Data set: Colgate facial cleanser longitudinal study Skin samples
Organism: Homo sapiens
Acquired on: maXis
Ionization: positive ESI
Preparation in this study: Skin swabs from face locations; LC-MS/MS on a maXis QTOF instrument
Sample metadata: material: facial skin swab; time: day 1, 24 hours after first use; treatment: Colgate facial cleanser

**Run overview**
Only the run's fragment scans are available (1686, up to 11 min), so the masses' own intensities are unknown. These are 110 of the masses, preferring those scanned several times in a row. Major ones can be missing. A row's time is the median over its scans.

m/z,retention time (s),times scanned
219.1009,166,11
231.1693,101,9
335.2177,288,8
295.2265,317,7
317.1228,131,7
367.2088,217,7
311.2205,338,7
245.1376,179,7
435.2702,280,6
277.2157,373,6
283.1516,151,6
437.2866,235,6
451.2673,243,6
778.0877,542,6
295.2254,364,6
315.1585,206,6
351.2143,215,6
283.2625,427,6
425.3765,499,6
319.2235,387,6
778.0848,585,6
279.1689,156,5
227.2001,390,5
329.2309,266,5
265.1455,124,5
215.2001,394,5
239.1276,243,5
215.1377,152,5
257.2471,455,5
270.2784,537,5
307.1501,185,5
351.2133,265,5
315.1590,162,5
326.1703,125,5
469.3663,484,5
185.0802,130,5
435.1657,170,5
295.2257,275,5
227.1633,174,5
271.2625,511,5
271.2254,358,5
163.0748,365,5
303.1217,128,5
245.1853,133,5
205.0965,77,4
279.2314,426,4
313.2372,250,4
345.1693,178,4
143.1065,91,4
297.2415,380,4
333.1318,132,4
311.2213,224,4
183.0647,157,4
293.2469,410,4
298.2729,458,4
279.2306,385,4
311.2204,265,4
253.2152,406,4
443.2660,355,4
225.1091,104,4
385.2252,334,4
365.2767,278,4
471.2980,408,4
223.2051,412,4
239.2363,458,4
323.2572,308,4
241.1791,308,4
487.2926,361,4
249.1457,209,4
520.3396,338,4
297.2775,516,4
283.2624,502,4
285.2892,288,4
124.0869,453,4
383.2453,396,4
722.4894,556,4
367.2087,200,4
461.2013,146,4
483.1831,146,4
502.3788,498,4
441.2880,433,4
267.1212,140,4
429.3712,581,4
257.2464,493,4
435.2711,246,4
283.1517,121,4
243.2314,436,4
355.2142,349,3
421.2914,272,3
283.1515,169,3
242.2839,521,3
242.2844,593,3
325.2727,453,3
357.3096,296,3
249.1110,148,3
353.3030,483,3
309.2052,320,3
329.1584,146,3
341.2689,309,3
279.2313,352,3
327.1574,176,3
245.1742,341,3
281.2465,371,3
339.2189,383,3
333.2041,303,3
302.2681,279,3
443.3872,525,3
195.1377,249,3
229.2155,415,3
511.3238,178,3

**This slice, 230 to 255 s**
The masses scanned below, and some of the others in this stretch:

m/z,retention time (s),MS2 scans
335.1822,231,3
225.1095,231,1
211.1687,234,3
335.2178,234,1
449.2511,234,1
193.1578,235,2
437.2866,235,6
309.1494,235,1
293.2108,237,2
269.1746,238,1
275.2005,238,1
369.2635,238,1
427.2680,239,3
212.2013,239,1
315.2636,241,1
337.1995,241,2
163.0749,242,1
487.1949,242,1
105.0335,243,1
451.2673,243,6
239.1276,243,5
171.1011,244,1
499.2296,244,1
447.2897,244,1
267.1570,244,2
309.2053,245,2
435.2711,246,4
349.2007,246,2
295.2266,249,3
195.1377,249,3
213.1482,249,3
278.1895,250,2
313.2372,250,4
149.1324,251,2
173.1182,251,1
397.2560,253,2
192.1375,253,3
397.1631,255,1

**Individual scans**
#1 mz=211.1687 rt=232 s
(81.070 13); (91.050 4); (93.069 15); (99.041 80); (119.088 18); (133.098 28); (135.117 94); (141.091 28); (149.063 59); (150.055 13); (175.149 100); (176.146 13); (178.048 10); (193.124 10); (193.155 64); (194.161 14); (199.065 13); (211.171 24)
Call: Composition C13H23O2+; not identified further. This scan alone may not settle the call.

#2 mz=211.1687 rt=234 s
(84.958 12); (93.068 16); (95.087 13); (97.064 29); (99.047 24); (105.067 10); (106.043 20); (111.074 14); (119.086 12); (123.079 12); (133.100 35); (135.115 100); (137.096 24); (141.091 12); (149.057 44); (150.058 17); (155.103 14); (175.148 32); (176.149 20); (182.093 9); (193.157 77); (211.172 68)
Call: Precursor loses H2O to 193.157, 2 H2O to 175.148. No formula scored well. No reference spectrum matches.

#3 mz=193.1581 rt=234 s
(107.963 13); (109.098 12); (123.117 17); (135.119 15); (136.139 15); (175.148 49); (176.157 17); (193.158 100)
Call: Likely formula C13H20O ([M+H]+, ion C13H21O+).
Structure candidates for C13H20O [M+H]+, most likely first:
5-(1,3-dimethylcyclohex-3-en-1-yl)pent-4-en-2-one, CC(=O)CC=CC1(C)CCC=C(C)C1, p=0.26
1-(2,6,6-trimethylcyclohex-3-en-1-yl)but-2-en-1-one, CC=CC(=O)C1C(C)C=CCC1(C)C, p=0.17
1-[(1R)-2,6,6-trimethylcyclohex-2-en-1-yl]but-2-en-1-one, CC=CC(=O)C1C(C)=CCCC1(C)C, p=0.15
Cycloionone, CC1=CC=C2C(C)(C)CCCC2(C)O1, p=0.08
something else, p=0.34
Peaks:
123.117 = C9H15+ (C4H6O lost)
175.148 = C13H19+ (H2O lost)
193.158 = C13H21O+ (precursor)

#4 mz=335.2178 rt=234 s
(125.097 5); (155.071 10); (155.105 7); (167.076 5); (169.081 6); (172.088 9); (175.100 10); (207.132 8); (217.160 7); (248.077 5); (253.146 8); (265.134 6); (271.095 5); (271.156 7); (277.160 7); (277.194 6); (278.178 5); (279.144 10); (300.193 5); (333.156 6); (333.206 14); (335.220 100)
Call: Ion formula probably C18H32NaO4+. This ion alone may not settle the call.

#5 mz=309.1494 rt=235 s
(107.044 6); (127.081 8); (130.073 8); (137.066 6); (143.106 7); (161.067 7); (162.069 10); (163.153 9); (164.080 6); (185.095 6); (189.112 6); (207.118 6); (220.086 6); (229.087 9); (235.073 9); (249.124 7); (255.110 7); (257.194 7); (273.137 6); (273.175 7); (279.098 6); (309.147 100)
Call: Ion formula probably C20H21O3+. Possibly formed in the source.

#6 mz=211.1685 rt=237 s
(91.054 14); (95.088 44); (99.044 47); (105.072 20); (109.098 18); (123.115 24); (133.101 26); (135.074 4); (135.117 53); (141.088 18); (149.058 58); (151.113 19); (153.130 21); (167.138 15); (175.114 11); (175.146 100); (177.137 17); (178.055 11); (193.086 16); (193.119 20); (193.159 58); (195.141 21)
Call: Ion formula probably C13H23O2+.

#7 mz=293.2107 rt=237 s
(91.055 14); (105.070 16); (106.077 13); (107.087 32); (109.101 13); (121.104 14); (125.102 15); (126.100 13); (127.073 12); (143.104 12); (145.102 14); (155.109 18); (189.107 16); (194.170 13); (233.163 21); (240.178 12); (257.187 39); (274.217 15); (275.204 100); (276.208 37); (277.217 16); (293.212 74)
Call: Composition C18H29O3+; not identified further.

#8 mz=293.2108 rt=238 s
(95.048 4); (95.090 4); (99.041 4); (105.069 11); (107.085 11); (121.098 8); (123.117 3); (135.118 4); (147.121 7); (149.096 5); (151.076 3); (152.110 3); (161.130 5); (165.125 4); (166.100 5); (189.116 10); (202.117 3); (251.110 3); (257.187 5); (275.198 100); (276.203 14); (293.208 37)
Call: Likely formula C18H28O3 ([M+H]+, ion C18H29O3+).
Peaks:
105.069 = C8H9+
107.085 = C8H11+
149.096 = C10H13O+
275.198 = C18H27O2+ (H2O lost)
293.208 = C18H29O3+ (precursor)

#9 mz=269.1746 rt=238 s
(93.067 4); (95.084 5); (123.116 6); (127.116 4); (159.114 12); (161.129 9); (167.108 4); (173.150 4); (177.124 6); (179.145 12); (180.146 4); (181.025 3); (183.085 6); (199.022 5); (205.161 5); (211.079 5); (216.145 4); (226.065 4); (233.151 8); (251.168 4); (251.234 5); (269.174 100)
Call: Composition C15H25O4+; not identified further.

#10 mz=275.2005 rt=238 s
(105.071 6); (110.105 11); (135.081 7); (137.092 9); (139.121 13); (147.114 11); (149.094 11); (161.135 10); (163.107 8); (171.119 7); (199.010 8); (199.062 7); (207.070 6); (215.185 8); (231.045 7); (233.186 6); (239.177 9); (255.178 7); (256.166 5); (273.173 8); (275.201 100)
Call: Ion formula probably C18H27O2+. This scan alone may not settle the call.

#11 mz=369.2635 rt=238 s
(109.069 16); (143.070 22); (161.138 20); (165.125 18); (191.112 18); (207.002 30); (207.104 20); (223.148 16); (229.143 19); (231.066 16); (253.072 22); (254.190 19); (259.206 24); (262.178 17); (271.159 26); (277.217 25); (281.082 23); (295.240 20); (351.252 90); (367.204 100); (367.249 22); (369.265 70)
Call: Ion formula probably C21H37O5+. This scan alone may not settle the call. Some main peaks are unassigned, so the spectrum may be mixed.

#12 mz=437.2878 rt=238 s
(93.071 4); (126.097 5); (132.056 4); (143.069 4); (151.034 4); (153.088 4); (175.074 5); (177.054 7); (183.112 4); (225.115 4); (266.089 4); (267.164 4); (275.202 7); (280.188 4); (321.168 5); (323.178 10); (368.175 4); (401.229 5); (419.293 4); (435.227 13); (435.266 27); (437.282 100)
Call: Fragments with one fitting formula: 93.071 C7H9+. No formula scored well. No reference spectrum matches.

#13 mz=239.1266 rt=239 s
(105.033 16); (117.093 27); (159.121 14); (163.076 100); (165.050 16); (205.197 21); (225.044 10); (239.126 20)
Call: Likely formula C13H18O4 ([M+H]+, ion C13H19O4+). Likely class: Benzene and substituted derivatives. This scan alone may not settle the call.
Peaks:
105.033 = C7H5O+
163.076 = C10H11O2+ (C3H8O2 lost)
239.126 = C13H19O4+ (precursor)

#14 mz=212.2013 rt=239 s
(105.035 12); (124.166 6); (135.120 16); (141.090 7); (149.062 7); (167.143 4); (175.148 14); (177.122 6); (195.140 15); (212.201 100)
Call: Ion formula probably C13H26NO+. This scan alone may not settle the call.

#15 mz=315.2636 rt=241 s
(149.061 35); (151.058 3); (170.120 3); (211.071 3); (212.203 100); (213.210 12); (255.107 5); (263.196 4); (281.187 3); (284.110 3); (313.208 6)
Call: Composition C17H35N2O3+; not identified further. This scan alone may not settle the call.

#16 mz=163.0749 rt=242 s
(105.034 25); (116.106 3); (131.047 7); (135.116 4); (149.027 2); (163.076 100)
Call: Composition C10H11O2+; not identified further. Possibly formed in the source.
Peaks:
105.034 = C7H5O+ (C3H6O lost)
163.076 = C10H11O2+ (precursor)

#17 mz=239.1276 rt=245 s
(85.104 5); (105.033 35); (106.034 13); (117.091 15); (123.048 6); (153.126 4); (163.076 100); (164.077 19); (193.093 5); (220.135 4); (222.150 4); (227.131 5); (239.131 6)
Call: Likely formula C13H18O4 ([M+H]+, ion C13H19O4+). Likely class: Benzene and substituted derivatives. This scan alone may not settle the call.
Structure candidates for C13H18O4 [M+H]+, most likely first:
1-(2-hydroxypropoxy)propan-2-yl benzoate, CC(O)COCC(C)OC(=O)c1ccccc1, p=0.17
1-(1-hydroxypropan-2-yloxy)propan-2-yl benzoate, CC(CO)OCC(C)OC(=O)c1ccccc1, p=0.08
2-(2-hydroxypropoxy)propyl benzoate, CC(O)COC(C)COC(=O)c1ccccc1, p=0.08
3-(3-hydroxypropoxy)propyl benzoate, O=C(OCCCOCCCO)c1ccccc1, p=0.05
2-(1-hydroxypropan-2-yloxy)propyl benzoate, CC(CO)OC(C)COC(=O)c1ccccc1, p=0.04
something else, p=0.58
Peaks:
105.033 = C7H5O+
117.091 = C6H13O2+
163.076 = C10H11O2+ (C3H8O2 lost)

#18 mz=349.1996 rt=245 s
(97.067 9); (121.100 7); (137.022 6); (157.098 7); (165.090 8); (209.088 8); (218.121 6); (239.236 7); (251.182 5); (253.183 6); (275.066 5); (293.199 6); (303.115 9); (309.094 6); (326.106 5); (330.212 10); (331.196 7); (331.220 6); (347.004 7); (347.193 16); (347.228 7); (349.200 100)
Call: Ion formula probably C20H29O5+. This scan alone may not settle the call.

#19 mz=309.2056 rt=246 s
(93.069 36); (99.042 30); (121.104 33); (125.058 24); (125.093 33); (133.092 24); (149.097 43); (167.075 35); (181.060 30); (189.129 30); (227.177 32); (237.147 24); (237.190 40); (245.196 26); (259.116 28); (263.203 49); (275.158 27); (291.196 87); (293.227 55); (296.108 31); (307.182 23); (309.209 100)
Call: Precursor loses H2O to 291.196. Fragments with one fitting formula: 149.097 C10H13O+. No formula scored well. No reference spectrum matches.

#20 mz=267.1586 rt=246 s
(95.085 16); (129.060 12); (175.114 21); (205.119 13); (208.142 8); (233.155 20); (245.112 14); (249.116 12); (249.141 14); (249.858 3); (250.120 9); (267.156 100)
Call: Ion formula probably C15H23O4+.

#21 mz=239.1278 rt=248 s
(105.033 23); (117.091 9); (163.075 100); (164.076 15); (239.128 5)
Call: Likely formula C13H18O4 ([M+H]+, ion C13H19O4+). Likely class: Benzene and substituted derivatives.
Peaks:
105.033 = C7H5O+
117.091 = C6H13O2+
163.075 = C10H11O2+ (C3H8O2 lost)
239.128 = C13H19O4+ (precursor)

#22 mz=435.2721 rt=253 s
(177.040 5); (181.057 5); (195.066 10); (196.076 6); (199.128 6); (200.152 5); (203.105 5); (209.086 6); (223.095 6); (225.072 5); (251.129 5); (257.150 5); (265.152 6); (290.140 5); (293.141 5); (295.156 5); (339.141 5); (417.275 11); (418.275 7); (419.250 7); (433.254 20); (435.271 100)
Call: Ion formula probably C25H39O6+. This scan alone may not settle the call.

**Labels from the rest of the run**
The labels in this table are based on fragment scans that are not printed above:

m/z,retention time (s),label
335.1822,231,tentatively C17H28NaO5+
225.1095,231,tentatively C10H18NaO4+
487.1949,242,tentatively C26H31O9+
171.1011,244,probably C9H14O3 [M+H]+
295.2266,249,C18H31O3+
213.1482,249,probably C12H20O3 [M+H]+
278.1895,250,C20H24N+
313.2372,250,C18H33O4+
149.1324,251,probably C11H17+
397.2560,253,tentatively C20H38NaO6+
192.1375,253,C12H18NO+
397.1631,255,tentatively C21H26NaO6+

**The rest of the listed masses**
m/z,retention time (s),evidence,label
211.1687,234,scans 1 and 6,probably C13H23O2+
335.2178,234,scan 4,tentatively C18H32NaO4+
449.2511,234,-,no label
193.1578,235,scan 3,probably C13H20O [M+H]+
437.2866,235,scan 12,no label
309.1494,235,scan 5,tentatively C20H21O3+
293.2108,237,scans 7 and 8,probably C18H28O3 [M+H]+
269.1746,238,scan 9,probably C15H25O4+
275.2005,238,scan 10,tentatively C18H27O2+
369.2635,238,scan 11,tentatively C21H37O5+ (the spectrum may be mixed)
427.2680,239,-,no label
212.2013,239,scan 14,tentatively C13H26NO+
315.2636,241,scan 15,probably C17H35N2O3+
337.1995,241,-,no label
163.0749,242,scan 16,C10H11O2+
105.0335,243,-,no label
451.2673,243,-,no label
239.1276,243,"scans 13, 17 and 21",probably C13H18O4 [M+H]+
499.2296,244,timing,probably [2M+Na]+ of the molecule that gives 239.1276 (C13H18O4)
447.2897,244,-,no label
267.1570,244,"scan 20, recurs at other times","tentatively C15H23O4+ (perhaps background, or a peak's tail)"
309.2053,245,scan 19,no label
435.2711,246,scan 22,tentatively C25H39O6+
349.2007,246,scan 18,tentatively C20H29O5+
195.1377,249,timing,probably [M+H-H2O]+ of the molecule that gives 213.1482 (C12H20O3)
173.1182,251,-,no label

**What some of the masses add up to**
- At 243 s, 2 masses probably come from one molecule, C13H18O4: 239.1276 [M+H]+ and 499.2296 [2M+Na]+.
- At 249 s, 2 masses probably come from one molecule, C12H20O3: 213.1482 [M+H]+ and 195.1377 [M+H-H2O]+.